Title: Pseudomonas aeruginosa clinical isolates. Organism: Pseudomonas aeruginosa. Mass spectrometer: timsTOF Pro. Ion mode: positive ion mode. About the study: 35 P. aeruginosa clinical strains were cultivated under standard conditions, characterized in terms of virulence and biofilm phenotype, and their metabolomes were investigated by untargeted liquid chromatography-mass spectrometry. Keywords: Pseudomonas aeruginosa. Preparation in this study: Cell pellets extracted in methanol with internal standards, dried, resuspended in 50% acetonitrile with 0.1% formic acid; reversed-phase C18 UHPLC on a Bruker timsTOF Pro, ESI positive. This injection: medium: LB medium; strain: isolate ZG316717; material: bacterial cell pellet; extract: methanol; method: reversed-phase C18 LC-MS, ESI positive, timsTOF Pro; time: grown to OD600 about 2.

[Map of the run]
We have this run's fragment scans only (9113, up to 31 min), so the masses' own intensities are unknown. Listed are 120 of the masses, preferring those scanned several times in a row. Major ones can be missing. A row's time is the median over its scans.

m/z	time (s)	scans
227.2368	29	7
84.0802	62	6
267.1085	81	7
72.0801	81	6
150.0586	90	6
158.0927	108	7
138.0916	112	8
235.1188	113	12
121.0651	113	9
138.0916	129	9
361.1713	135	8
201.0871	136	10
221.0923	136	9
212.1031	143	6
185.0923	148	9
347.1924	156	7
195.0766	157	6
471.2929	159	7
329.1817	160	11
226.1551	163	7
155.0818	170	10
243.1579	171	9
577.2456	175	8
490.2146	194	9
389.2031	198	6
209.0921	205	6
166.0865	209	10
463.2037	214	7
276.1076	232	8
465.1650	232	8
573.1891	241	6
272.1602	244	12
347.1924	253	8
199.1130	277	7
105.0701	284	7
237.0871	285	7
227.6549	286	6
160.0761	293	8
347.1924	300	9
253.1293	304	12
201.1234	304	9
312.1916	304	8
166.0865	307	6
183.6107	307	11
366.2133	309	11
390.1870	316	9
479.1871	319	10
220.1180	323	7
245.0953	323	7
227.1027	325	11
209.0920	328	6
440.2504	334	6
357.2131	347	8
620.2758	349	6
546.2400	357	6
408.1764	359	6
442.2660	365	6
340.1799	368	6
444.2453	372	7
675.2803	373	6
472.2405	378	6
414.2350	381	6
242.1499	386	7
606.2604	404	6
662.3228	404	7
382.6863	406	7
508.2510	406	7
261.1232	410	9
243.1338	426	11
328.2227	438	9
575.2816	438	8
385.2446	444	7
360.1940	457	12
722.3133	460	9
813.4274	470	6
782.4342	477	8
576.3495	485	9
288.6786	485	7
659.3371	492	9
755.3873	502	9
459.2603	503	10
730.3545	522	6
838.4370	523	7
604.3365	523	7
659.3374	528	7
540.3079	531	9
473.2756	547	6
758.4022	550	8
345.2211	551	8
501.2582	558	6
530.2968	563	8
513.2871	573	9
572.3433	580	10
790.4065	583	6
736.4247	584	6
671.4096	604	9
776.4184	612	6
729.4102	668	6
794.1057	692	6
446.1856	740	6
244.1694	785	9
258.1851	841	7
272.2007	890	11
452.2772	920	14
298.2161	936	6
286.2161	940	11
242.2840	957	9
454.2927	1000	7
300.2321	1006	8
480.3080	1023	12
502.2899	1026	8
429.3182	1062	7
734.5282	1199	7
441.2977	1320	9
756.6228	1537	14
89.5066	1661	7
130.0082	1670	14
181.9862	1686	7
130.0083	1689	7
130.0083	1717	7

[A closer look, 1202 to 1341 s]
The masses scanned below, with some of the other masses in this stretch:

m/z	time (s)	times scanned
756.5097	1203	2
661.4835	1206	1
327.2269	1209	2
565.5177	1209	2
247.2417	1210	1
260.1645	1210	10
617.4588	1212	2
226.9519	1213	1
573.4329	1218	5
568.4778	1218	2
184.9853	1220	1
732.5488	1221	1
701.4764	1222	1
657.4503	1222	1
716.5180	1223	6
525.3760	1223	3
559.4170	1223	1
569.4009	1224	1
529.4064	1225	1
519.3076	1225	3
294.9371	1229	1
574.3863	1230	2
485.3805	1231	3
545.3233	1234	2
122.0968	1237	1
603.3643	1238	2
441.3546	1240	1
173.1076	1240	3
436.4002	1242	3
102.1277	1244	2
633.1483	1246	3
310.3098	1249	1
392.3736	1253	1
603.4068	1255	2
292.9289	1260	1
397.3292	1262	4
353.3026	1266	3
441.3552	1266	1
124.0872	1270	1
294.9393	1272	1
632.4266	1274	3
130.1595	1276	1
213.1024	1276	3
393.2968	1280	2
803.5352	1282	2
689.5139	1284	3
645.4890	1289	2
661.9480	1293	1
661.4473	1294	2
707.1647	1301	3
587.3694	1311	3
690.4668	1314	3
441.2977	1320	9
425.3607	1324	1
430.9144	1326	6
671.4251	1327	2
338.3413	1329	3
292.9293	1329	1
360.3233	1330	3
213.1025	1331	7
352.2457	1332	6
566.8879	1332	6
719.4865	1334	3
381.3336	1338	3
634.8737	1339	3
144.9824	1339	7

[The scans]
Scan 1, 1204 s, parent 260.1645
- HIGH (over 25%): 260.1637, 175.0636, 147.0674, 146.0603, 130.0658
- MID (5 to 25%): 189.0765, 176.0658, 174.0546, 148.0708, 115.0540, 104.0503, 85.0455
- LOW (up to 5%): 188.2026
Level 3: C16H21NO2 | [M+H]+ | 2-heptyl-3-hydroxy-4(1H)-Quinolone or isomer | CCCCCCCc1[nH]c2ccccc2c(=O)c1O. Class: Organoheterocyclic compounds > Quinolines and derivatives.
Peak formulas, by exact mass: 104.0503: C7H6N+ loss of C9H16O2; 130.0658: C9H8N+ loss of C7H14O2; 146.0603: C9H8NO+ loss of C7H14O; 147.0674: C9H9NO+•; 174.0546: C10H8NO2+ loss of C6H14; 175.0636: C10H9NO2+•; 260.1637: C16H22NO2+ precursor

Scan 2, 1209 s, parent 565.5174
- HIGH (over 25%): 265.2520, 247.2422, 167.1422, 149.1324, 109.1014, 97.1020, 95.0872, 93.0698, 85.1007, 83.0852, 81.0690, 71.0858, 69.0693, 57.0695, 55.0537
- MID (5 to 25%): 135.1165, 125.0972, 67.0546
Ion formula C36H69O4+; adduct and structure open. (p = 1.00). Class: Fatty Acyls.
Peak formulas, by exact mass: 55.0537: C4H7+; 57.0695: C4H9+; 67.0546: C5H7+; 69.0693: C5H9+; 71.0858: C5H11+; 81.0690: C6H9+; 83.0852: C6H11+; 85.1007: C6H13+; 93.0698: C7H9+; 97.1020: C7H13+; 109.1014: C8H13+; 135.1165: C10H15+; 149.1324: C11H17+; 167.1422: C11H19O+; 247.2422: C18H31+; 265.2520: C18H33O+

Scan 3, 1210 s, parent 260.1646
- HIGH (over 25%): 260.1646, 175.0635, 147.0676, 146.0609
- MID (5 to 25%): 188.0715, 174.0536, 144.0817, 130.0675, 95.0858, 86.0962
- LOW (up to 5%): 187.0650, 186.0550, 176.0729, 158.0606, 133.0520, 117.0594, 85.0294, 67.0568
Formula C16H21NO2, ion [M+H]+. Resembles 2-heptyl-3-hydroxy-4(1H)-Quinolone (CCCCCCCc1[nH]c2ccccc2c(=O)c1O) but not peak for peak; possibly an isomer. Class: Quinolines and derivatives.
Peak formulas, by exact mass: 133.0520: C8H7NO+•; 146.0609: C9H8NO+ loss of C7H14O; 147.0676: C9H9NO+•; 175.0635: C10H9NO2+•; 188.0715: C11H10NO2+ loss of C5H12; 260.1646: C16H22NO2+ precursor

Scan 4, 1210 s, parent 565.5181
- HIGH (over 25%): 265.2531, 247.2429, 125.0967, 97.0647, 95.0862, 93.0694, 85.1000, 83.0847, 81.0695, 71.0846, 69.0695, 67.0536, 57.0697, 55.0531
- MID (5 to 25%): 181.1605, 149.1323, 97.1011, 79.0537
Ion formula C36H69O4+; adduct and structure open. (p = 1.00).
Peak formulas, by exact mass: 57.0697: C4H9+; 67.0536: C5H7+; 69.0695: C5H9+; 71.0846: C5H11+; 79.0537: C6H7+; 81.0695: C6H9+; 83.0847: C6H11+; 93.0694: C7H9+; 95.0862: C7H11+; 97.0647: C6H9O+; 97.1011: C7H13+; 125.0967: C8H13O+; 149.1323: C11H17+; 247.2429: C18H31+; 265.2531: C18H33O+

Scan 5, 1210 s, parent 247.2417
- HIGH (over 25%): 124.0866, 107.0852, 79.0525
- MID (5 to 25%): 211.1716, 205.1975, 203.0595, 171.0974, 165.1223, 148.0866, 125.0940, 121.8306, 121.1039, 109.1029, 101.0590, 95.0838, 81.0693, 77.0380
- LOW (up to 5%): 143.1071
Fragments with one fitting formula: 107.0852 C8H11+, 81.0693 C6H9+, 77.0380 C6H5+. No confident formula. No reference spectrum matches.

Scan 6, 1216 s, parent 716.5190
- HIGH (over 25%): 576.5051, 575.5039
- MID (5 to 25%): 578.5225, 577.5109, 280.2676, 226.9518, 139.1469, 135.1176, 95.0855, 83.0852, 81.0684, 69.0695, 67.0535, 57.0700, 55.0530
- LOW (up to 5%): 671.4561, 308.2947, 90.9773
[M+H]+ of PE 34:2, C39H74NO8P (rule-based lipid annotation).
Peak formulas, by exact mass: 57.0700: C4H9+; 67.0535: C5H7+; 69.0695: C5H9+; 83.0852: C6H11+; 95.0855: C7H11+; 135.1176: C10H15+; 308.2947: C20H38NO+; 575.5039: C37H67O4+ loss of C2H8NO4P

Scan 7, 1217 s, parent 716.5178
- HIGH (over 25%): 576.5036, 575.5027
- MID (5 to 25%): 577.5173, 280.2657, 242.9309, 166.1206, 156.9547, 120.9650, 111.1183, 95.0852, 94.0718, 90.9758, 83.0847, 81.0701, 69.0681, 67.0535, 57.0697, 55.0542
Fragments are those of a phosphatidylethanolamine. Mass fits PE 34:2, C39H74NO8P, as [M+H]+.
Peak formulas, by exact mass: 55.0542: C4H7+; 57.0697: C4H9+; 67.0535: C5H7+; 81.0701: C6H9+; 83.0847: C6H11+; 95.0852: C7H11+; 575.5027: C37H67O4+ loss of C2H8NO4P; 577.5173: C37H69O4+ loss of C2H6NO4P

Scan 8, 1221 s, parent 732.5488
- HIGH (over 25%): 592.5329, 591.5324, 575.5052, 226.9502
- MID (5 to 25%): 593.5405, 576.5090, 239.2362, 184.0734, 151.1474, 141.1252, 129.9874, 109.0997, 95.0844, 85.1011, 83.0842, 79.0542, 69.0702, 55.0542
Precursor loses C2H8NO4P to 591.5324. Fragments with one fitting formula: 151.1474 C11H19+, 85.1011 C6H13+, 79.0542 C6H7+, 69.0702 C5H9+, 55.0542 C4H7+. No confident formula. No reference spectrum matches.

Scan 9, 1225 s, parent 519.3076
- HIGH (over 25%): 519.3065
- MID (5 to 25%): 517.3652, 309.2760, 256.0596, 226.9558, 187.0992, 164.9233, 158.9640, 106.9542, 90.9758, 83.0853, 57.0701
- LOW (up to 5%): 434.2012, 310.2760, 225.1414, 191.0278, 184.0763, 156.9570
Fragments with one fitting formula: 83.0853 C6H11+, 57.0701 C4H9+. No confident formula. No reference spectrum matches.

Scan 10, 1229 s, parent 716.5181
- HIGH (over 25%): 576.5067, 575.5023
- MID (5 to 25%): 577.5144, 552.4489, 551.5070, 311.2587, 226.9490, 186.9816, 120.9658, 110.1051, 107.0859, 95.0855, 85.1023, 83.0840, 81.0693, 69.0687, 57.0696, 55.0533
Level 3: PE 34:2 | C39H74NO8P | [M+H]+.
Peak formulas, by exact mass: 55.0533: C4H7+; 57.0696: C4H9+; 81.0693: C6H9+; 95.0855: C7H11+; 107.0859: C8H11+; 311.2587: C19H35O3+; 575.5023: C37H67O4+ loss of C2H8NO4P

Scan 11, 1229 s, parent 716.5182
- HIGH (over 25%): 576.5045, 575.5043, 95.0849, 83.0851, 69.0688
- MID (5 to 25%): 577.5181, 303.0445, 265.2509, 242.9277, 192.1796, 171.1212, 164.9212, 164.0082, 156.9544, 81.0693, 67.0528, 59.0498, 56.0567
phosphatidylethanolamine; PE 34:2; C39H74NO8P; [M+H]+.
Peak formulas, by exact mass: 59.0498: C3H7O+; 81.0693: C6H9+; 83.0851: C6H11+; 95.0849: C7H11+; 575.5043: C37H67O4+ loss of C2H8NO4P; 577.5181: C37H69O4+ loss of C2H6NO4P

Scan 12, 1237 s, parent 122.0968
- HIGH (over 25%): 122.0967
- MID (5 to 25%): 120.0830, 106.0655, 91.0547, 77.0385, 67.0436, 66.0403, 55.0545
C8H12N+; most likely C8H11N as [M+H]+. No structure assigned. (p = 0.97).
Peak formulas, by exact mass: 55.0545: C4H7+ loss of C4H5N; 77.0385: C6H5+ loss of C2H7N; 91.0547: C7H7+ loss of CH5N; 106.0655: C7H8N+ loss of CH4; 122.0967: C8H12N+ precursor
Structure candidates for C8H11N [M+H]+, most likely first: 2,3-Xylidine, Cc1cccc(N)c1C (0.33); 2,5-Xylidine, Cc1ccc(C)c(N)c1 (0.09); 3,5-Xylidine, Cc1cc(C)cc(N)c1 (0.07); not listed (0.51)

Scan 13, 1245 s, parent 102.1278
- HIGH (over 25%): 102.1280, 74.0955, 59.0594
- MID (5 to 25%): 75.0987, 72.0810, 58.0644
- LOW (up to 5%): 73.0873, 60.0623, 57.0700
C6H16N+; most likely C6H15N as [M+H]+. No structure assigned. (p = 0.94). Class: Organonitrogen compounds.
Peak formulas, by exact mass: 57.0700: C4H9+ loss of C2H7N; 58.0644: C3H8N+ loss of C3H8; 72.0810: C4H10N+ loss of C2H6; 74.0955: C4H12N+ loss of C2H4; 102.1280: C6H16N+ precursor
Structure candidates for C6H15N [M+H]+, most likely first: Triethylamine, CCN(CC)CC (0.35); N,N-dimethylbutylamine, CCCCN(C)C (0.04); hexylamine, CCCCCCN (0.03); not listed (0.58)

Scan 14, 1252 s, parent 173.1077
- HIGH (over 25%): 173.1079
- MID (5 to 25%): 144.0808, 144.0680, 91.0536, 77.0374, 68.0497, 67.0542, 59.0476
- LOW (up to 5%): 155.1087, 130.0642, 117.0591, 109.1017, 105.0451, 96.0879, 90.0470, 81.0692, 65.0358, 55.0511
Ion formula C11H13N2+; adduct and structure open. (p = 0.91).
Peak formulas, by exact mass: 67.0542: C5H7+ loss of C6H6N2; 68.0497: C4H6N+ loss of C7H7N; 81.0692: C6H9+ loss of C5H4N2; 90.0470: C7H6+•; 91.0536: C7H7+ loss of C4H6N2; 105.0451: C6H5N2+ loss of C5H8; 130.0642: C9H8N+ loss of C2H5N; 144.0680: C9H8N2+•; 144.0808: C10H10N+ loss of CH3N; 173.1079: C11H13N2+ precursor

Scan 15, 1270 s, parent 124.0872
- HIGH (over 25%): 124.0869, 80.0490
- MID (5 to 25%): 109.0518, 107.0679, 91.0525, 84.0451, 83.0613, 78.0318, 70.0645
Ion formula C6H10N3+; adduct and structure open. (p = 1.00).
Peak formulas, by exact mass: 70.0645: C4H8N+ loss of C2H2N2; 80.0490: C5H6N+ loss of CH4N2; 83.0613: C4H7N2+ loss of C2H3N; 124.0869: C6H10N3+ precursor

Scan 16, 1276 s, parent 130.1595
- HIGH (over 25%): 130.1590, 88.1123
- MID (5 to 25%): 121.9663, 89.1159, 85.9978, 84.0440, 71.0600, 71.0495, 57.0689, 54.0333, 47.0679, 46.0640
Ion formula C8H20N+; adduct and structure open. (p = 1.00). Class: Organonitrogen compounds.
Peak formulas, by exact mass: 57.0689: C4H9+ loss of C4H11N; 88.1123: C5H14N+ loss of C3H6; 130.1590: C8H20N+ precursor

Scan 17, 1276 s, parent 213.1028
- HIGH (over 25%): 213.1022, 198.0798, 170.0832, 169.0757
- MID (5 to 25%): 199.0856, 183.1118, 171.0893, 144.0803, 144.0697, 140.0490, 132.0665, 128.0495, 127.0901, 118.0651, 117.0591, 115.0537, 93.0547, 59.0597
C13H12N2O, [M+H]+: Harmine or an isomer (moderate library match). COc1ccc2c(c1)[nH]c1c(C)nccc12. Class: Alkaloids and derivatives > Harmala alkaloids.
Peak formulas, by exact mass: 115.0537: C9H7+ loss of C4H6N2O; 118.0651: C8H8N+ loss of C5H5NO; 128.0495: C9H6N+ loss of C4H7NO; 140.0490: C10H6N+ loss of C3H7NO; 144.0803: C10H10N+ loss of C3H3NO; 169.0757: C11H9N2+ loss of C2H4O; 170.0832: C11H10N2+•; 198.0798: C12H10N2O+•; 213.1022: C13H13N2O+ precursor

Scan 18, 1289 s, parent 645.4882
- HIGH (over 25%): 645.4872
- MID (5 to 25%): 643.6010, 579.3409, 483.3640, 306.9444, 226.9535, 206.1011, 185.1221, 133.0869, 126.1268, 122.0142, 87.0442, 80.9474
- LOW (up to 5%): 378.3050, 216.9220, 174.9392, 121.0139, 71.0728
Fragments with one fitting formula: 133.0869 C6H13O3+, 87.0442 C4H7O2+. No confident formula. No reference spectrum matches.

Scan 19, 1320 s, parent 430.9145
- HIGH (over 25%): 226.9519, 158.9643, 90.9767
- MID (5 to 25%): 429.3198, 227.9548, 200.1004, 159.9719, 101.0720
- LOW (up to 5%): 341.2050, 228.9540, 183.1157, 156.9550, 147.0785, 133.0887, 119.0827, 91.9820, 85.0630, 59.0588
Reads as salt cluster ion. (p = 0.84)

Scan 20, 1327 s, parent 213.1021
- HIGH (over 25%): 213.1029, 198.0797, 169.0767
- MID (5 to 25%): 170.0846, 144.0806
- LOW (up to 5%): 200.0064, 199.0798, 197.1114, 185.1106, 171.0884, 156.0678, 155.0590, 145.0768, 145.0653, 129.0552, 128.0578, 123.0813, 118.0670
Formula C13H12N2O, ion [M+H]+. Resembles Harmine (COc1ccc2c(c1)[nH]c1c(C)nccc12) but not peak for peak; possibly an isomer. Belongs to Harmala alkaloids.
Peak formulas, by exact mass: 144.0806: C10H10N+ loss of C3H3NO; 145.0768: C9H9N2+ loss of C4H4O; 169.0767: C11H9N2+ loss of C2H4O; 170.0846: C11H10N2+•; 198.0797: C12H10N2O+•; 213.1029: C13H13N2O+ precursor

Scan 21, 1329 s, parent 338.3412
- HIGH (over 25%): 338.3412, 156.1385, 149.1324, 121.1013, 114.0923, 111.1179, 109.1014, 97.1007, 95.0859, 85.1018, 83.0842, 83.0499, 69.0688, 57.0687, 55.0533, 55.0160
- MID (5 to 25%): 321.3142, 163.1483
C22H44NO+; most likely C22H43NO as [M+H]+. No structure assigned. (p = 0.92). Class: Fatty Acyls.
Peak formulas, by exact mass: 55.0533: C4H7+; 83.0499: C5H7O+; 85.1018: C6H13+; 95.0859: C7H11+; 97.1007: C7H13+; 109.1014: C8H13+; 114.0923: C6H12NO+; 121.1013: C9H13+; 149.1324: C11H17+; 156.1385: C9H18NO+ loss of C13H26; 163.1483: C12H19+; 321.3142: C22H41O+ loss of NH3; 338.3412: C22H44NO+ precursor

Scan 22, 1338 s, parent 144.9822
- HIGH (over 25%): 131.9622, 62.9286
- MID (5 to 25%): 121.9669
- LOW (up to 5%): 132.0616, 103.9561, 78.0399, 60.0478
Reads as inorganic or metal-containing ion. (p = 0.80)

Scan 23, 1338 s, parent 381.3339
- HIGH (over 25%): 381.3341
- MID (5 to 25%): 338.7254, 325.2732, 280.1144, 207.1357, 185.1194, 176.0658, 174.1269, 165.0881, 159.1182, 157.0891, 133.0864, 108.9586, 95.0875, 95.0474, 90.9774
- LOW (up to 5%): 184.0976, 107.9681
Precursor loses C4H8 to 325.2732. Fragments with one fitting formula: 174.1269 C12H16N+, 133.0864 C6H13O3+. No confident formula. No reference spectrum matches.

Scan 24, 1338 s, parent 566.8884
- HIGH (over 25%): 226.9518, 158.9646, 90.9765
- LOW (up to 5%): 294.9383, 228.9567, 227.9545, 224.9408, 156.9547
Reads as salt cluster ion. (p = 0.80)

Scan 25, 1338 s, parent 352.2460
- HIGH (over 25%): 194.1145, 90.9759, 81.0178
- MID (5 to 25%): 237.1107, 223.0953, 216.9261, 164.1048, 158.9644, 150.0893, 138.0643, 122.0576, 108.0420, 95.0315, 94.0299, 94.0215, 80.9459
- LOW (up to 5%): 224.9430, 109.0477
C18H35NNaO4+; most likely C18H35NO4 as [M+Na]+. No structure assigned. (p = 0.73).
Peak formulas, by exact mass: 108.0420: C4H7NNaO+; 122.0576: C5H9NNaO+; 150.0893: C7H13NNaO+; 164.1048: C8H15NNaO+ loss of C10H20O3; 194.1145: C9H17NNaO2+ loss of C9H18O2; 223.0953: C10H16NaO4+ loss of C8H19N; 237.1107: C11H18NaO4+ loss of C7H17N
Structure candidates for C18H35NO4 [M+Na]+, most likely first: CCCCCCCCC1OOC(CCCCCCCC(N)=O)O1 (in silico) (0.19); not listed (0.81)

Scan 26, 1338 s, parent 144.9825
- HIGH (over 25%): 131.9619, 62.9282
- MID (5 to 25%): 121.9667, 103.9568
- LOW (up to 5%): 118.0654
Reads as inorganic or metal-containing ion. (p = 0.80)

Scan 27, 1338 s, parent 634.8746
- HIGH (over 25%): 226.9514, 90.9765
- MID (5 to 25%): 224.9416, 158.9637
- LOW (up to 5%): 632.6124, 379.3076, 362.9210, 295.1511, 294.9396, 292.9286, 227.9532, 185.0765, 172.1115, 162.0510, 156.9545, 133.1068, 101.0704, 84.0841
Reads as salt cluster ion. (p = 0.80)

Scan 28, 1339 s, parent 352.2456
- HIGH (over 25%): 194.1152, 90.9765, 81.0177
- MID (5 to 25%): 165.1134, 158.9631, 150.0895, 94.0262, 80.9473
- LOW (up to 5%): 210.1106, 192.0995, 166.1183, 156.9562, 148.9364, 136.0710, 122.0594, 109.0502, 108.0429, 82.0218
C18H35NNaO4+; most likely C18H35NO4 as [M+Na]+. No structure assigned. (p = 0.75).
Peak formulas, by exact mass: 94.0262: C3H5NNaO+; 109.0502: C3H9O4+; 150.0895: C7H13NNaO+; 192.0995: C9H15NNaO2+ loss of C9H20O2; 194.1152: C9H17NNaO2+ loss of C9H18O2; 210.1106: C9H17NNaO3+ loss of C9H18O
Structure candidates for C18H35NO4 [M+Na]+, most likely first: CCCCCCCCC1OOC(CCCCCCCC(N)=O)O1 (in silico) (0.18); not listed (0.82)

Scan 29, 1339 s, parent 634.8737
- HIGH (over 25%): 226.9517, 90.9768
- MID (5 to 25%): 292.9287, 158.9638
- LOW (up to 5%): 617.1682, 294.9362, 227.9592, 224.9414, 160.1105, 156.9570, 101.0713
Reads as salt cluster ion. (p = 0.80)

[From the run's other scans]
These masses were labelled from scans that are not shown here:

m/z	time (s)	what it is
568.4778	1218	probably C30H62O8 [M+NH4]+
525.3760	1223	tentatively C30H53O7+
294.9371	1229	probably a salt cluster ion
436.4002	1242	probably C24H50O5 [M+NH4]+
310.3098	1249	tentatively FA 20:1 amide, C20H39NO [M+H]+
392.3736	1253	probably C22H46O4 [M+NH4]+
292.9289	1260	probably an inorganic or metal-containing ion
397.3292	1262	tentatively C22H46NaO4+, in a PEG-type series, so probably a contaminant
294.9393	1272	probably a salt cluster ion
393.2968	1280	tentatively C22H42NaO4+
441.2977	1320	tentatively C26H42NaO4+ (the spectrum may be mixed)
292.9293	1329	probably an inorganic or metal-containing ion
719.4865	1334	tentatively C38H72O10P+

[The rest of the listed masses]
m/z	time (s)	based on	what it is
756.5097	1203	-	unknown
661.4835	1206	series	likely an ethoxylated polymer, in a series 44.026 Da apart in neutral mass
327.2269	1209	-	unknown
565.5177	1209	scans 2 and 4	C36H69O4+
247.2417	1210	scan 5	unknown
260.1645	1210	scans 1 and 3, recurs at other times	tentatively 2-heptyl-3-hydroxy-4(1H)-Quinolone or an isomer, C16H21NO2 [M+H]+ (perhaps background, or a peak's tail)
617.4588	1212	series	likely an ethoxylated polymer, in a series 44.026 Da apart in neutral mass
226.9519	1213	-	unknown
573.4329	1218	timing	probably [M+Na]+ of the molecule that gives 568.4778 (C30H62O8)
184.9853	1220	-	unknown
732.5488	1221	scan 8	unknown
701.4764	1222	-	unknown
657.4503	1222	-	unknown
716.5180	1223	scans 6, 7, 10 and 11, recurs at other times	PE 34:2, C39H74NO8P [M+H]+ (perhaps background, or a peak's tail)
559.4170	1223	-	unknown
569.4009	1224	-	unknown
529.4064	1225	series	likely an ethoxylated polymer, in a series 44.026 Da apart in neutral mass
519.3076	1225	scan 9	unknown
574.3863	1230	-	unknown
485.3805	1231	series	likely an ethoxylated polymer, in a series 44.026 Da apart in neutral mass
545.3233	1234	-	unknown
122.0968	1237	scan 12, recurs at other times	probably C8H11N [M+H]+ (perhaps background, or a peak's tail)
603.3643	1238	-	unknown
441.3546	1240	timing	probably [M+Na]+ of the molecule that gives 436.4002 (C24H50O5)
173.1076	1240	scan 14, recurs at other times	C11H13N2+ (perhaps background, or a peak's tail)
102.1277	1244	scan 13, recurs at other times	probably C6H15N [M+H]+ (perhaps background, or a peak's tail)
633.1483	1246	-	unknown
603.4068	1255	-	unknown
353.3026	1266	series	likely an ethoxylated polymer, in a series 44.026 Da apart in neutral mass
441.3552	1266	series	likely an ethoxylated polymer, in a series 44.026 Da apart in neutral mass
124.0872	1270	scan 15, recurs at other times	C6H10N3+ (perhaps background, or a peak's tail)
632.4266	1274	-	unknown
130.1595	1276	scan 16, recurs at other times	C8H20N+ (perhaps background, or a peak's tail)
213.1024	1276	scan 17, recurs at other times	tentatively Harmine or an isomer, C13H12N2O [M+H]+ (perhaps background, or a peak's tail)
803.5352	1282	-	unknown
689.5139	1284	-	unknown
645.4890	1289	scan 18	unknown
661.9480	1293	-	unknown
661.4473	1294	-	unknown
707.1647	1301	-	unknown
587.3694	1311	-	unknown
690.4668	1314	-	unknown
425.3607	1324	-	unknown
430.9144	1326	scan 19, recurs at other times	probably a salt cluster ion (perhaps background, or a peak's tail)
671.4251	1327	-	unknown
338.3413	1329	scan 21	probably C22H43NO [M+H]+
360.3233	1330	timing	probably [M+Na]+ of the molecule that gives 338.3413 (C22H43NO)
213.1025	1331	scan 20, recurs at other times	tentatively Harmine or an isomer, C13H12N2O [M+H]+ (perhaps background, or a peak's tail)
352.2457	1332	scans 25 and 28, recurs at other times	probably C18H35NO4 [M+Na]+ (perhaps background, or a peak's tail)
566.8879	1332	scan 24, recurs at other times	probably a salt cluster ion (perhaps background, or a peak's tail)
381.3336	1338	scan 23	unknown
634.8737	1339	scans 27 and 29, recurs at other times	probably a salt cluster ion (perhaps background, or a peak's tail)
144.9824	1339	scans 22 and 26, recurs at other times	probably an inorganic or metal-containing ion (perhaps background, or a peak's tail)

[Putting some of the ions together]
- At 1218 s, 2 masses probably come from one molecule, C30H62O8: 568.4778 [M+NH4]+ and 573.4329 [M+Na]+.
- At 1242 s, 2 masses probably come from one molecule, C24H50O5: 436.4002 [M+NH4]+ and 441.3546 [M+Na]+.
- At 1329 s, 2 masses probably come from one molecule, C22H43NO: 338.3413 [M+H]+ and 360.3233 [M+Na]+.